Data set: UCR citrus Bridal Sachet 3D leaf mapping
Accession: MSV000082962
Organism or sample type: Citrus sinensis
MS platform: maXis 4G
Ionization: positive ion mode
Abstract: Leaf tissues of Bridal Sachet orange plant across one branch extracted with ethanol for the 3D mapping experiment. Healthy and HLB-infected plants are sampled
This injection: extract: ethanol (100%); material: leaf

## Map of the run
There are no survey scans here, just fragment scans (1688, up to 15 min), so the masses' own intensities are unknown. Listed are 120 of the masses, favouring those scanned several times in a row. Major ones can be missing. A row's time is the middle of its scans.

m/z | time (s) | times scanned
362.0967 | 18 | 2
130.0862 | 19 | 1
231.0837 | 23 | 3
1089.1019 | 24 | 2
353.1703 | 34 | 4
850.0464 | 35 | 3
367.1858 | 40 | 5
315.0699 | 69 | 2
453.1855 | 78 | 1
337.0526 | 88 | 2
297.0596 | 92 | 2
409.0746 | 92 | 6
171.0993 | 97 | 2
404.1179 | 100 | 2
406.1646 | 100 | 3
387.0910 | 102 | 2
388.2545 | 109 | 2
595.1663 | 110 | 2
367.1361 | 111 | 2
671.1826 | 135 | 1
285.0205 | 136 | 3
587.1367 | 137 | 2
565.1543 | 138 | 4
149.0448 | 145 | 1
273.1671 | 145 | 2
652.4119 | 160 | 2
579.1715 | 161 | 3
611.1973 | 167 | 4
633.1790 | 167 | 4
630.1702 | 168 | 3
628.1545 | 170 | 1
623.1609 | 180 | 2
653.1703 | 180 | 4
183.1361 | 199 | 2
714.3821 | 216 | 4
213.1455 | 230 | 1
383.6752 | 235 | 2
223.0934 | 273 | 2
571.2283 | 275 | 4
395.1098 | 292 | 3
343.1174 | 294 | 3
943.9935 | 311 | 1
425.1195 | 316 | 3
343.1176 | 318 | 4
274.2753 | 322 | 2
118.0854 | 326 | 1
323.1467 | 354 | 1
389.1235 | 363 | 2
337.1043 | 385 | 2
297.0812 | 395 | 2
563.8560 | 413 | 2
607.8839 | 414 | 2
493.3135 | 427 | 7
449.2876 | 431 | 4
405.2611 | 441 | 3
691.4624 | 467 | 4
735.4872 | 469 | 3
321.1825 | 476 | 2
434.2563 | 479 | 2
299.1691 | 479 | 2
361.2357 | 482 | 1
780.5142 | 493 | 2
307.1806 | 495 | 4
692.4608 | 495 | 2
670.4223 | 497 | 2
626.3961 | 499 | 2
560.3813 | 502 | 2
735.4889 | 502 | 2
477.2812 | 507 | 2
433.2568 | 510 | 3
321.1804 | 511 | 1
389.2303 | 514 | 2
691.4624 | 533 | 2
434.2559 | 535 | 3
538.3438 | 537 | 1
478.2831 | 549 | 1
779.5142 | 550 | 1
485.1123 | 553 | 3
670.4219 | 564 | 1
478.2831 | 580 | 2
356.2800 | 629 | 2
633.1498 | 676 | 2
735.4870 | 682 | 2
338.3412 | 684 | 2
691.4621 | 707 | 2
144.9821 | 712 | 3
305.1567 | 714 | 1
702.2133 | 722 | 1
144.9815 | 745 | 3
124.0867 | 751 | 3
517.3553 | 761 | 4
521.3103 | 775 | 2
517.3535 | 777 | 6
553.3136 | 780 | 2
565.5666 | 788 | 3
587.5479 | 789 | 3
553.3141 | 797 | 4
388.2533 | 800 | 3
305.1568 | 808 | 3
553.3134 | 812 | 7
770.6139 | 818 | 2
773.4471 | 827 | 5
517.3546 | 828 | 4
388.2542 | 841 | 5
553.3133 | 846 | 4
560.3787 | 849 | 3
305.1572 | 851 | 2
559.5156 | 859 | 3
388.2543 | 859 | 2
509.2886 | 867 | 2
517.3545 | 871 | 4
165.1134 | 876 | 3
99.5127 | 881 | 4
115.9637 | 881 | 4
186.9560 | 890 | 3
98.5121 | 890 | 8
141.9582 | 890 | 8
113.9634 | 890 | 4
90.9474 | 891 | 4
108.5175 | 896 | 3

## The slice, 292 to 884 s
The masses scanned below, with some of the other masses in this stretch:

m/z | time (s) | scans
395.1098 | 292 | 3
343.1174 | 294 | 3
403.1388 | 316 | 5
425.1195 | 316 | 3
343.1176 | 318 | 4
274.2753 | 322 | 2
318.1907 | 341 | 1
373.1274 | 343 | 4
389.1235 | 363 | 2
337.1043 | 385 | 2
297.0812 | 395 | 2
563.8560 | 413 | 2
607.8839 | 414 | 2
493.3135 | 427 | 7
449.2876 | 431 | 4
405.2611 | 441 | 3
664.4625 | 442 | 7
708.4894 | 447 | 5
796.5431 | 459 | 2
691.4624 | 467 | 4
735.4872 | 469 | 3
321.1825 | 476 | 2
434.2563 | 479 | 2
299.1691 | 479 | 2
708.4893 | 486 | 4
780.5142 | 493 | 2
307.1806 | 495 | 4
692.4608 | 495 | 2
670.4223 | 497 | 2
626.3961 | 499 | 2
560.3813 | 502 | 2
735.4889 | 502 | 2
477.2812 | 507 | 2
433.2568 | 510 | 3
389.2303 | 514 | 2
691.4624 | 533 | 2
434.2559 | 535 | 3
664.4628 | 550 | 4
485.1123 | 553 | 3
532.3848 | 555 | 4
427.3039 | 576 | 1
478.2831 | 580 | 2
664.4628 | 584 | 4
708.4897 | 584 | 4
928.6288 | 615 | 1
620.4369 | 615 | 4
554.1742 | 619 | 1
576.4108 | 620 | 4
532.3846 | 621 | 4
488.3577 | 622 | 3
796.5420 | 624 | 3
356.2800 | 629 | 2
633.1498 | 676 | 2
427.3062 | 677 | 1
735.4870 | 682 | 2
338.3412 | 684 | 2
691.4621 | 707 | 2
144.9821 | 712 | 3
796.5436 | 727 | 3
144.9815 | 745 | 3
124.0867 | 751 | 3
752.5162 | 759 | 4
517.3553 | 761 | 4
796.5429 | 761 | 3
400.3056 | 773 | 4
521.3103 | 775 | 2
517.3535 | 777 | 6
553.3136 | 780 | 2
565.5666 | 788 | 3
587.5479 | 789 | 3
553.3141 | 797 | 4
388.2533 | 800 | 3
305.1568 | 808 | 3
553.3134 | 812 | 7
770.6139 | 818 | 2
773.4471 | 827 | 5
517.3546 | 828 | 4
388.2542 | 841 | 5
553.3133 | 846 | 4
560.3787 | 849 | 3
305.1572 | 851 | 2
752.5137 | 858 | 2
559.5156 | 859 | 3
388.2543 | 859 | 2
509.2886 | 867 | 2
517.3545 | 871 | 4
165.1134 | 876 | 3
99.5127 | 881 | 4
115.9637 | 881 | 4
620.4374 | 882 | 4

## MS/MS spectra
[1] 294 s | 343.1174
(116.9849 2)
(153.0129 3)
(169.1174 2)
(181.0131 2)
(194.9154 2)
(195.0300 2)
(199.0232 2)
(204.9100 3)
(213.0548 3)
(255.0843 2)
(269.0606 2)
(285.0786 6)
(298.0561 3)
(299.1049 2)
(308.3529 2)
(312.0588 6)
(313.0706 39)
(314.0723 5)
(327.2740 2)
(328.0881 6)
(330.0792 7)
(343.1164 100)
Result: Likely formula C19H18O6 ([M+H]+, ion C19H19O6+). Estimated probability 0.96.
Chance of each structure for C19H18O6 [M+H]+: 6-Demethoxytangeretin, COc1ccc(-c2cc(=O)c3c(OC)cc(OC)c(OC)c3o2)cc1: 0.33; Scutellarein tetramethyl ether, COc1ccc(-c2cc(=O)c3c(OC)c(OC)c(OC)cc3o2)cc1: 0.04; something else: 0.63

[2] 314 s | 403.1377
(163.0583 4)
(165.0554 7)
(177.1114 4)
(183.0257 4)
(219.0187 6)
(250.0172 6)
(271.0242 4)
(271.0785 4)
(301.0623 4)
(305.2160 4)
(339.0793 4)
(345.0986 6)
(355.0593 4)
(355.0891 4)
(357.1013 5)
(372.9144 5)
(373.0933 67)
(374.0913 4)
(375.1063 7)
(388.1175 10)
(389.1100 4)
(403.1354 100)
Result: Likely formula C21H22O8 ([M+H]+, ion C21H23O8+). Estimated probability 0.95. Likely class: Flavonoids.
Chance of each structure for C21H22O8 [M+H]+: Nobiletin, COc1ccc(-c2cc(=O)c3c(OC)c(OC)c(OC)c(OC)c3o2)cc1OC: 0.10; Hexamethylquercetagetin, COc1ccc(-c2oc3cc(OC)c(OC)c(OC)c3c(=O)c2OC)cc1OC: 0.06; COc1ccc(OC)c(-c2cc(=O)c3c(OC)c(OC)c(OC)c(OC)c3o2)c1: 0.04; something else: 0.80

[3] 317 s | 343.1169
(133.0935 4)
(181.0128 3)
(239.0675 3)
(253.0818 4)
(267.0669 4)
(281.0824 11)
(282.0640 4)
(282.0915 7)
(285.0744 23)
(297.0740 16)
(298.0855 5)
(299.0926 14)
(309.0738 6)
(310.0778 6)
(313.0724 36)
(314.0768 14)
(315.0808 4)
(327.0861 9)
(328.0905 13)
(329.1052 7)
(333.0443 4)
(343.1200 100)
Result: [M+H]+ of C19H18O6. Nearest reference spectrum Scutellarein tetramethyl ether, o1c(-c2ccc(OC)cc2)cc(=O)c2c(OC)c(OC)c(OC)cc12; the fit is partial, so an isomer is as likely. Alternative with the same formula: 7,3',4',5'-tetramethoxyflavone (COc1ccc2c(=O)cc(-c3cc(OC)c(OC)c(OC)c3)oc2c1).

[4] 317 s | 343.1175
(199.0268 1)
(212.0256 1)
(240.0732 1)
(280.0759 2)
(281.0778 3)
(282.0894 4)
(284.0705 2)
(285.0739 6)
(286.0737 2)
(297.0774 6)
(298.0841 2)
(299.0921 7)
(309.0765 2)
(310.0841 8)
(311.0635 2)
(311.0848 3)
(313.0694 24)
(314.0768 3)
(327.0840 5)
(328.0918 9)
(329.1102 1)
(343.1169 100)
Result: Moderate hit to Scutellarein tetramethyl ether, COc1ccc(-c2cc(=O)c3c(OC)c(OC)c(OC)cc3o2)cc1; C19H18O6 as [M+H]+. The formula is firmer than the structure.

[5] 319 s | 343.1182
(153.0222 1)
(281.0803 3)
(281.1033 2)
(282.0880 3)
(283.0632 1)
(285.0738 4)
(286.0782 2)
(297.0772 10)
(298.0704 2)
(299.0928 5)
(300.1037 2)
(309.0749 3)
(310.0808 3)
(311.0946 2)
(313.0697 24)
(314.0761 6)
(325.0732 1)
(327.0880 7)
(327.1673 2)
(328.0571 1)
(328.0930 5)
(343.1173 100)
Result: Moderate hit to Scutellarein tetramethyl ether, COc1ccc(-c2cc(=O)c3c(OC)c(OC)c(OC)cc3o2)cc1; C19H18O6 as [M+H]+. The formula is firmer than the structure. Could also be 7,3',4',5'-tetramethoxyflavone (COc1ccc2c(=O)cc(-c3cc(OC)c(OC)c(OC)c3)oc2c1).

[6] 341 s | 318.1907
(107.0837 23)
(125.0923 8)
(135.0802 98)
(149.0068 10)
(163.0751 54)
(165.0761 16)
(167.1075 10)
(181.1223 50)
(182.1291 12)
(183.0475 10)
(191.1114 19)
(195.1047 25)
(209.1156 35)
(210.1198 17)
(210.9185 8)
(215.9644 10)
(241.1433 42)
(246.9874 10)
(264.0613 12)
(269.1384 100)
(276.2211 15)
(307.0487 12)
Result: Peaks explained: 269.1384 C14H21O5+, 163.0751 C10H11O2+, 135.0802 C9H11O+. Likely formula C15H24O6 ([M+NH4]+, ion C15H28NO6+). Estimated probability 0.91.

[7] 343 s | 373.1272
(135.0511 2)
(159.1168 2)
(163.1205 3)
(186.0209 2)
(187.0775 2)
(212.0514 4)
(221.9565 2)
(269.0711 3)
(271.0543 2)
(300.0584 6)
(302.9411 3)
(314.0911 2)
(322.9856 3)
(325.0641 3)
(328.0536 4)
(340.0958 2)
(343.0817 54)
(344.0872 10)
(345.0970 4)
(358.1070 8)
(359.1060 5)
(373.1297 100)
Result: Likely formula C20H20O7 ([M+H]+, ion C20H21O7+). Estimated probability 0.99. Likely class: Flavonoids.
Chance of each structure for C20H20O7 [M+H]+: Tangeritin, COc1ccc(-c2cc(=O)c3c(OC)c(OC)c(OC)c(OC)c3o2)cc1: 0.25; Auranetin, COc1ccc(-c2oc3c(OC)c(OC)c(OC)cc3c(=O)c2OC)cc1: 0.06; 3,5,6,7,8-Pentamethoxyflavone, COc1c(OC)c(OC)c2c(=O)c(OC)c(-c3ccccc3)oc2c1OC: 0.03; something else: 0.66

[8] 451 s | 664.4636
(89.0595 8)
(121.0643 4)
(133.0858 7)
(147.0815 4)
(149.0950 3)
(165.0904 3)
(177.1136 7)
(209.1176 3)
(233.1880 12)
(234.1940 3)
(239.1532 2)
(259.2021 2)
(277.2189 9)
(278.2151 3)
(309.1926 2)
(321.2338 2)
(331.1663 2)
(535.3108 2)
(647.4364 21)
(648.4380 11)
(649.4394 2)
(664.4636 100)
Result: Fragments: 647.4364 C34H63O11+, 209.1176 C12H17O3+, 149.0950 C10H13O+, 147.0815 C10H11O+, 121.0643 C8H9O+, 89.0595 C4H9O2+. The ion is C34H66NO11+. Estimated probability 0.99.

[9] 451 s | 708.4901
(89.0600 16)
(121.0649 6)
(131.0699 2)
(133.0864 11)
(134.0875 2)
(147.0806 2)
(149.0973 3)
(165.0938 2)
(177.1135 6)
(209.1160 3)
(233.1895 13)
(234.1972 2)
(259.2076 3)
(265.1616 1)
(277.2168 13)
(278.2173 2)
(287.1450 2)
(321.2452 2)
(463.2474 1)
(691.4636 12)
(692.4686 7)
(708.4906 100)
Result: The ion is C36H70NO12+. Estimated probability 0.98.

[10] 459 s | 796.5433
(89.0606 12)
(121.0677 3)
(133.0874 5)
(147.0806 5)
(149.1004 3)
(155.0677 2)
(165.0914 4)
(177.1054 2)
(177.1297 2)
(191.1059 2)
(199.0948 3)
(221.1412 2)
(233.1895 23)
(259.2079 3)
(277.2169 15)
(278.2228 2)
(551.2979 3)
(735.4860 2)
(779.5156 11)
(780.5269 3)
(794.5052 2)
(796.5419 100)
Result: Peaks explained: 277.2169 C18H29O2+, 89.0606 C4H9O2+. The ion is C40H78NO14+. Estimated probability 0.96.

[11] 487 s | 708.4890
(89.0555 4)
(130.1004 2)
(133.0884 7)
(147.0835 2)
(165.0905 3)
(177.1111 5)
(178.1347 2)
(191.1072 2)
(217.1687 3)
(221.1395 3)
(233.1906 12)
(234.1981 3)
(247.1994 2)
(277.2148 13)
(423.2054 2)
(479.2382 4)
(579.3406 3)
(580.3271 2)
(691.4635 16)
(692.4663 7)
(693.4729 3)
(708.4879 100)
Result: The ion is C36H70NO12+. Estimated probability 0.98.

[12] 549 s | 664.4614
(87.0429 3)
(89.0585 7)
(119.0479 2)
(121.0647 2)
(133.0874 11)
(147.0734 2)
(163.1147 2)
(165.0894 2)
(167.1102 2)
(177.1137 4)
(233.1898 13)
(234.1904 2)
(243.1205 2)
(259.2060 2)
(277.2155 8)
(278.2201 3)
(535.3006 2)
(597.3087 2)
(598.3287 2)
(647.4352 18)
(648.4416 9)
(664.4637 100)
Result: The ion is C34H66NO11+. Estimated probability 0.99.

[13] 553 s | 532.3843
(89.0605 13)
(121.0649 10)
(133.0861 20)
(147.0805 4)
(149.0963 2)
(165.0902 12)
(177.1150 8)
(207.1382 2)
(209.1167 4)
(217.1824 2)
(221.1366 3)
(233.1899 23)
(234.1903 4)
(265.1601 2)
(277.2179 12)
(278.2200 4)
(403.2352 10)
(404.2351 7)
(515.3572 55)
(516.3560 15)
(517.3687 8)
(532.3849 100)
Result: Fragments: 516.3560 C27H50NO8+, 515.3572 C28H51O8+, 165.0902 C10H13O2+. The ion is C28H54NO8+. Estimated probability 1.00.

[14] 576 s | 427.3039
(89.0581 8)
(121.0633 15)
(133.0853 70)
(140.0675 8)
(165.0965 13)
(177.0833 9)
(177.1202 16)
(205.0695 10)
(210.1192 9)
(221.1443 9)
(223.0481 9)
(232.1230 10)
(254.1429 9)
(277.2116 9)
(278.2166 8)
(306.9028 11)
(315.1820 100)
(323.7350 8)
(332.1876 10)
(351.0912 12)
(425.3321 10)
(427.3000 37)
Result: The ion is C24H43O6+. Another ion of the same compound would help confirm this. Estimated probability 0.91.

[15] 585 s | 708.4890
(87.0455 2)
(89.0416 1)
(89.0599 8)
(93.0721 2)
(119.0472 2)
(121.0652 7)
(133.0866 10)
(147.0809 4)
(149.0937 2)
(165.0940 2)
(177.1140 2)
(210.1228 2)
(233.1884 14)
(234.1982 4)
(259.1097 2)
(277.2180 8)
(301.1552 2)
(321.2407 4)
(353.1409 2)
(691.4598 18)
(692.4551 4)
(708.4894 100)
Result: Assigned product ions: 691.4598 C36H67O12+, 121.0652 C8H9O+, 89.0599 C4H9O2+. The ion is C36H70NO12+. Estimated probability 0.98.

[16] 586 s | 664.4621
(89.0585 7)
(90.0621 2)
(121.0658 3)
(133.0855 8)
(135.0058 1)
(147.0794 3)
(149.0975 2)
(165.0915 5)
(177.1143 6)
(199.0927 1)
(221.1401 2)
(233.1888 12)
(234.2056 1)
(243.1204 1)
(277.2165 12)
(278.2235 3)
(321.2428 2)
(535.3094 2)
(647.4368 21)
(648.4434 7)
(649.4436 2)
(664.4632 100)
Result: The ion is C34H66NO11+. Estimated probability 0.99. Likely class: Benzene and substituted derivatives.

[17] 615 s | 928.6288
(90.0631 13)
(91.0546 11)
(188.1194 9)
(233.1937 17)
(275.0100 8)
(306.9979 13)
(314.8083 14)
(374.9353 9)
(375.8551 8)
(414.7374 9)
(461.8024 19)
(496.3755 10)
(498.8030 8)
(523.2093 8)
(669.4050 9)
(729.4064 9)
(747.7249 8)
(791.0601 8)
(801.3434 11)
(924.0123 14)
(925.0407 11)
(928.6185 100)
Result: Small ions: 91.0546 C7H7+. No formula scored well. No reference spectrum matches.

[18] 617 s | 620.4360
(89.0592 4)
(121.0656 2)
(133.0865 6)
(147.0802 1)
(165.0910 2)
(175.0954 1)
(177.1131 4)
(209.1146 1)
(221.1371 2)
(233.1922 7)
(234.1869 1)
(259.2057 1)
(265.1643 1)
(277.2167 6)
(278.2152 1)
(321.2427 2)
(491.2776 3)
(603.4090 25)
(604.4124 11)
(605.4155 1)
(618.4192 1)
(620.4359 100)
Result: Mass differences fit NH3 to 603.4090. Tentatively Igepal CA, CC(C)(C)CC(C)(C)c1ccc(OCCOCCOCCOCCOCCOCCOCCOCCOCCO)cc1 (C32H58O10, [M+NH4]+). Estimated probability 0.59.
Chance of each structure for C32H58O10 [M+NH4]+: Igepal CA, CC(C)(C)CC(C)(C)c1ccc(OCCOCCOCCOCCOCCOCCOCCOCCOCCO)cc1: 0.59; CCCCCCCCc1ccc(OCCOCCOCCOCCOCCOCCOCCOCCOCCO)cc1: 0.13; something else: 0.28

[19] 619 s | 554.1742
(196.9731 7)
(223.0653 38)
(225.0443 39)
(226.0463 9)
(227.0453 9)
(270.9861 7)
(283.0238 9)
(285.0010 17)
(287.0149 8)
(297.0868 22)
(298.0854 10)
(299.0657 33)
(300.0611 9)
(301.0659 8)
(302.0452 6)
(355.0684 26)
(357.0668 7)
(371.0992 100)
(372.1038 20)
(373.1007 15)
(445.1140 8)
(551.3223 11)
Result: Likely siloxane background ion. Estimated probability 0.95.

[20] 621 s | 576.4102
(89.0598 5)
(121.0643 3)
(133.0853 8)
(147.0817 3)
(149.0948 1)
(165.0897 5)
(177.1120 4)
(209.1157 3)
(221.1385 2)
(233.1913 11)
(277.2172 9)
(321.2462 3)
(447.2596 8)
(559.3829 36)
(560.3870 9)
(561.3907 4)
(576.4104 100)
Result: Mass differences fit NH3 to 559.3829. [M+NH4]+ of C30H54O9, probably Anapoe-X-114, CC(C)(C)CC(C)(C)c1ccc(OCCOCCOCCOCCOCCOCCOCCOCCO)cc1. Estimated probability 0.75.
Chance of each structure for C30H54O9 [M+NH4]+: Anapoe-X-114, CC(C)(C)CC(C)(C)c1ccc(OCCOCCOCCOCCOCCOCCOCCOCCO)cc1: 0.75; CCCCCCCCc1ccc(OCCOCCOCCOCCOCCOCCOCCOCCO)cc1: 0.04; something else: 0.21

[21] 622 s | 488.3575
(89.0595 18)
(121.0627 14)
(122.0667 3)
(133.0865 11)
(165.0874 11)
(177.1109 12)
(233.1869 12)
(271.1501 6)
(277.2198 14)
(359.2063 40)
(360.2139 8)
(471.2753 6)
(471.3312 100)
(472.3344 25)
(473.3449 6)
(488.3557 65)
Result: Mass differences fit NH3 to 471.3312. [M+NH4]+ of C26H46O7, probably CC(C)(C)CC(C)(C)c1ccc(OCCOCCOCCOCCOCCOCCO)cc1. Estimated probability 0.75.
Chance of each structure for C26H46O7 [M+NH4]+: CC(C)(C)CC(C)(C)c1ccc(OCCOCCOCCOCCOCCOCCO)cc1: 0.75; something else: 0.25

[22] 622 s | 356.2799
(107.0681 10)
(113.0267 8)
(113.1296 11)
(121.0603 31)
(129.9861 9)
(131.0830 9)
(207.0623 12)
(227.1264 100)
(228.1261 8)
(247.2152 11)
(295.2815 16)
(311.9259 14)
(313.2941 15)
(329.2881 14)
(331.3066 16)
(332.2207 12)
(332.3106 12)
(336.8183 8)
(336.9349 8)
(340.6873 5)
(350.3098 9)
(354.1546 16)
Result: Best ion formula, uncertain: C20H38NO4+. This scan alone may not settle the call. Much of the strong signal is not assigned to this ion.

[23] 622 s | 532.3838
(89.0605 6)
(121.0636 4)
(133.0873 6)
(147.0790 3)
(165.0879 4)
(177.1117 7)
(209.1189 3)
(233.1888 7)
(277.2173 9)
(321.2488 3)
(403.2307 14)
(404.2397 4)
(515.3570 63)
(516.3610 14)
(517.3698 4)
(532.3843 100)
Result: Mass differences fit NH3 to 515.3570. [M+NH4]+ of C28H50O8, probably CC(C)(C)CC(C)(C)c1ccc(OCCOCCOCCOCCOCCOCCOCCO)cc1. Estimated probability 0.76.
Chance of each structure for C28H50O8 [M+NH4]+: CC(C)(C)CC(C)(C)c1ccc(OCCOCCOCCOCCOCCOCCOCCO)cc1: 0.76; CCCCCC(C)(C)c1ccc(OCCOCCOCCOCCOCCOCCOCCO)cc1: 0.04; something else: 0.20

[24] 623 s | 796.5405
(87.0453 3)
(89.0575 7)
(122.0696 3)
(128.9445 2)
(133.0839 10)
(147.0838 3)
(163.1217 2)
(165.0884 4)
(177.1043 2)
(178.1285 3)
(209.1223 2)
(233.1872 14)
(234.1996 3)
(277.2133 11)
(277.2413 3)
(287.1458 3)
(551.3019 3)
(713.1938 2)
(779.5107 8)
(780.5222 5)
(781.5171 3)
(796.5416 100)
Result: Mass differences fit NH3 to 779.5107. Assigned ions: 779.5107 C40H75O14+, 277.2133 C18H29O2+. Best ion formula, uncertain: C40H78NO14+. Estimated probability 0.62.
Chance of each structure for C40H74O14 [M+NH4]+: Triton X-100.13, CC(C)(C)CC(C)(C)c1ccc(OCCOCCOCCOCCOCCOCCOCCOCCOCCOCCOCCOCCOCCO)cc1: 0.10; CCCCCCCCc1ccc(OCCOCCOCCOCCOCCOCCOCCOCCOCCOCCOCCOCCOCCO)cc1: 0.09; something else: 0.81

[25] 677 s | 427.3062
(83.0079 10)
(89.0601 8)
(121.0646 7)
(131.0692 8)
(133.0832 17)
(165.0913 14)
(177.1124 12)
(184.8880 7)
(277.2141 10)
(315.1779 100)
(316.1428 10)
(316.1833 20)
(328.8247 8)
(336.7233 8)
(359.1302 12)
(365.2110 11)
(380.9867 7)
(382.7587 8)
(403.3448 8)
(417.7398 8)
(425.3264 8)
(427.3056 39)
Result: The ion is C24H43O6+. Another ion of the same compound would help confirm this. Estimated probability 0.92.

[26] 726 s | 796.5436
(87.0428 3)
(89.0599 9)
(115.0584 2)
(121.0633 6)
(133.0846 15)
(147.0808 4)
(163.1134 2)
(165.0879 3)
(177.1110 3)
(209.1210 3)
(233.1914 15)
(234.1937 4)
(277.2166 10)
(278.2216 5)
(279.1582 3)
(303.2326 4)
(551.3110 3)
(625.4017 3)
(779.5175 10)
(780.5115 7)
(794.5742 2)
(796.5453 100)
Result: Peaks explained: 780.5115 C39H74NO14+, 779.5175 C40H75O14+, 277.2166 C18H29O2+, 147.0808 C10H11O+, 121.0633 C8H9O+, 89.0599 C4H9O2+. The ion is C40H78NO14+. Estimated probability 0.96.

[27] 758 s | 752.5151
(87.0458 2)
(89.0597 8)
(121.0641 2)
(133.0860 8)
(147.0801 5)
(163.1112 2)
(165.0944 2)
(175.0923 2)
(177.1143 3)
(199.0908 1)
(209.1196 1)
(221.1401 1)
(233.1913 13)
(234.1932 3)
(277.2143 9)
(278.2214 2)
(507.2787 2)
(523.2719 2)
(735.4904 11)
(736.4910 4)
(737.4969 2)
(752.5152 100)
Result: The ion is C38H74NO13+. Estimated probability 0.99.

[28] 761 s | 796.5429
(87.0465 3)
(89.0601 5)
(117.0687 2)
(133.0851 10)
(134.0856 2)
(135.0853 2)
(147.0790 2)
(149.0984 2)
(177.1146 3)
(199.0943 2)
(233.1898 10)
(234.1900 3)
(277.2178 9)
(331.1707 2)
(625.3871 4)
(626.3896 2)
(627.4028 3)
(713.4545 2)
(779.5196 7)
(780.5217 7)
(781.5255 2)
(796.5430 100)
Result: The ion is C40H78NO14+. Estimated probability 0.96.

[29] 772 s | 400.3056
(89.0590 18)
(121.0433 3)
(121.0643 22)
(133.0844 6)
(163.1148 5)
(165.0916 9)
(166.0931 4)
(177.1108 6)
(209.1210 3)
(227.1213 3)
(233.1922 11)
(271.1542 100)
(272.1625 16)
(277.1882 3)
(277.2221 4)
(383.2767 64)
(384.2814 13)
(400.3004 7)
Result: Fragment formulas: 383.2767 C22H39O5+, 271.1542 C14H23O5+, 165.0916 C10H13O2+, 121.0643 C8H9O+. The ion is C22H42NO5+. Estimated probability 1.00.

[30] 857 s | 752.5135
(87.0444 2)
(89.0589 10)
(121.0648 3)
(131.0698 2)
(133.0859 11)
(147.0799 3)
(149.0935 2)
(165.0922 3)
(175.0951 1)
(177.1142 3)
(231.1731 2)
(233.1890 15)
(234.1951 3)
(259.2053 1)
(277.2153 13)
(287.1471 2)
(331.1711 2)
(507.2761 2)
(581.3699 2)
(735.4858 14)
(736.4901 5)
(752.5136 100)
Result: The ion is C38H74NO13+. Estimated probability 0.99.

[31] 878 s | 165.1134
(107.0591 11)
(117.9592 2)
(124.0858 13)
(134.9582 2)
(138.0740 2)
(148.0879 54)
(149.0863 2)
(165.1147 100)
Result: Fragment formulas: 148.0879 C8H10N3+, 124.0858 C6H10N3+, 107.0591 C6H7N2+. The ion is C8H13N4+. Estimated probability 1.00.

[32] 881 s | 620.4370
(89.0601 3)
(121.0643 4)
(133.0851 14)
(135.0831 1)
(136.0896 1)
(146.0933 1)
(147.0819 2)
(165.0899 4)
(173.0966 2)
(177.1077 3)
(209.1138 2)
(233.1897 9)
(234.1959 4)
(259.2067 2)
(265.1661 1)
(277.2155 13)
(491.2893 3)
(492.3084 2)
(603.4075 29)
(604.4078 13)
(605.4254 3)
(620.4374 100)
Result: Fragment formulas: 603.4075 C32H59O10+, 277.2155 C18H29O2+. The ion is C32H62NO10+. Estimated probability 0.99.

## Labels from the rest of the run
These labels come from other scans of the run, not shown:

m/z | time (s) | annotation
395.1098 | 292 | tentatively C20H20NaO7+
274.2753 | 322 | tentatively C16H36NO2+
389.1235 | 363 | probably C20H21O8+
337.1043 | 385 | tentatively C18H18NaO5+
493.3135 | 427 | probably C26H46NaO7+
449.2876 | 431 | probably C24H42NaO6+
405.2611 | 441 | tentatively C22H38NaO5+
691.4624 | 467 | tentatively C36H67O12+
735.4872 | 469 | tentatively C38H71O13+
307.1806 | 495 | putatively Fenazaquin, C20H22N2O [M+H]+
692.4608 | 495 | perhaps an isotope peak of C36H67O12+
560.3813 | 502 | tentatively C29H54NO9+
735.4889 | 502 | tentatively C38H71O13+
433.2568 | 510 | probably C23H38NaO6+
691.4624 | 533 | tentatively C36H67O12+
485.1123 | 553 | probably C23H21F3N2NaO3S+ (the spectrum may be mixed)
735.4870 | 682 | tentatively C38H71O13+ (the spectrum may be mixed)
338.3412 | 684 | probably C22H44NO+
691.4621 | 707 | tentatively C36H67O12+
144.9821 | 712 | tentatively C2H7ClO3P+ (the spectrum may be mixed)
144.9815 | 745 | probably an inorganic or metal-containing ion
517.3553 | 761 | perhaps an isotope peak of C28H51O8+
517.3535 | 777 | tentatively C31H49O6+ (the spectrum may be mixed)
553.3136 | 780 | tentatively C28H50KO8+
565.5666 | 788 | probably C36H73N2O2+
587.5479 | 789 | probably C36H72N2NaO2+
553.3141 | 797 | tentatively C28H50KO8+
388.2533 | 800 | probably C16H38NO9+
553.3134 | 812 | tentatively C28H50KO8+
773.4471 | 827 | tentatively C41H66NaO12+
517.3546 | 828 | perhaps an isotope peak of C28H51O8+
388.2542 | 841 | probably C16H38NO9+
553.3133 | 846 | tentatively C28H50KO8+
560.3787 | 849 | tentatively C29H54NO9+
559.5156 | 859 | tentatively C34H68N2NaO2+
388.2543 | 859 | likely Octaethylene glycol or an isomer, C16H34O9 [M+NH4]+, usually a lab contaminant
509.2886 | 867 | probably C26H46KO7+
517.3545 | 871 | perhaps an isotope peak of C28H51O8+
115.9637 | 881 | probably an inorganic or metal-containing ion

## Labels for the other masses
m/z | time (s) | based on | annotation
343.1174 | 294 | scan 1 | probably C19H18O6 [M+H]+
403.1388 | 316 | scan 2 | probably C21H22O8 [M+H]+
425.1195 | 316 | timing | probably [M+Na]+ of the molecule that gives 403.1388 (C21H22O8)
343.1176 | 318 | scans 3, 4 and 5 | tentatively Scutellarein tetramethyl ether or an isomer, C19H18O6 [M+H]+
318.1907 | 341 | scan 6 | probably C15H24O6 [M+NH4]+
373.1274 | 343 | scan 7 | probably C20H20O7 [M+H]+
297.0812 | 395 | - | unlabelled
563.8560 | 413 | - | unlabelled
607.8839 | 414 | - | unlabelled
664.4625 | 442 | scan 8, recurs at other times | C34H66NO11+ (perhaps background, or a peak's tail)
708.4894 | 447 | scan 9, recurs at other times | C36H70NO12+ (perhaps background, or a peak's tail)
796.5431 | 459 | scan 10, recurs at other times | C40H78NO14+ (perhaps background, or a peak's tail)
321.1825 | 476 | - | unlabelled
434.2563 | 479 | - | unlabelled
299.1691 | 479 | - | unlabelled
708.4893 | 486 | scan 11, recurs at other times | C36H70NO12+ (perhaps background, or a peak's tail)
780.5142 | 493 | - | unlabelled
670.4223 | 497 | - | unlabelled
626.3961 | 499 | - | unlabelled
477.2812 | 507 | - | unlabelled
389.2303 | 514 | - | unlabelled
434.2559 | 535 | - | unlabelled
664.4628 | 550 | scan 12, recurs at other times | C34H66NO11+ (perhaps background, or a peak's tail)
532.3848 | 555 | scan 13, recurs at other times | C28H54NO8+ (perhaps background, or a peak's tail)
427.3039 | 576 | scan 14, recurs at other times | probably C24H43O6+ (perhaps background, or a peak's tail)
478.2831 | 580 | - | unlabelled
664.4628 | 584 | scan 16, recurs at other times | C34H66NO11+ (perhaps background, or a peak's tail)
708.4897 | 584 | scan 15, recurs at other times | C36H70NO12+ (perhaps background, or a peak's tail)
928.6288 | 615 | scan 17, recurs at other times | unlabelled (perhaps background, or a peak's tail)
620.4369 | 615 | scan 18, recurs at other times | tentatively Igepal CA, C32H58O10 [M+NH4]+, usually a lab contaminant (perhaps background, or a peak's tail)
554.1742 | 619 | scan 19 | probably a siloxane background ion
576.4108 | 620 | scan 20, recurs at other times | likely Anapoe-X-114, C30H54O9 [M+NH4]+, usually a lab contaminant (perhaps background, or a peak's tail)
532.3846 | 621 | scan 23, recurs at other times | likely CC(C)(C)CC(C)(C)c1ccc(OCCOCCOCCOCCOCCOCCOCCO)cc1, C28H50O8 [M+NH4]+, usually a lab contaminant (perhaps background, or a peak's tail)
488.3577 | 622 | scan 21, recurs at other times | likely CC(C)(C)CC(C)(C)c1ccc(OCCOCCOCCOCCOCCOCCO)cc1, C26H46O7 [M+NH4]+, usually a lab contaminant (perhaps background, or a peak's tail)
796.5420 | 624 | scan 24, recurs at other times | tentatively C40H78NO14+ (perhaps background, or a peak's tail)
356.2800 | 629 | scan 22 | tentatively C20H38NO4+ (the spectrum may be mixed)
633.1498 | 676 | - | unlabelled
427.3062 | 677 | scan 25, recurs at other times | probably C24H43O6+ (perhaps background, or a peak's tail)
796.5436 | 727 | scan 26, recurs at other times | C40H78NO14+ (perhaps background, or a peak's tail)
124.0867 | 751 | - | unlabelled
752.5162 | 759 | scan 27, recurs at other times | C38H74NO13+ (perhaps background, or a peak's tail)
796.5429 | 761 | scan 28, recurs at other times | C40H78NO14+ (perhaps background, or a peak's tail)
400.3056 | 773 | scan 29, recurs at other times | C22H42NO5+ (perhaps background, or a peak's tail)
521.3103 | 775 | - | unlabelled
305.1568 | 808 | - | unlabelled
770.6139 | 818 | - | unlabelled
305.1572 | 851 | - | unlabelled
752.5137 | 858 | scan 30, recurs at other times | C38H74NO13+ (perhaps background, or a peak's tail)
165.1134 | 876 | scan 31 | C8H13N4+
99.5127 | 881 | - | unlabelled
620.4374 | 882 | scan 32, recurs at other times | C32H62NO10+ (perhaps background, or a peak's tail)

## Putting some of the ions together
- At 316 s, 2 masses probably come from one molecule, C21H22O8: 403.1388 [M+H]+ and 425.1195 [M+Na]+.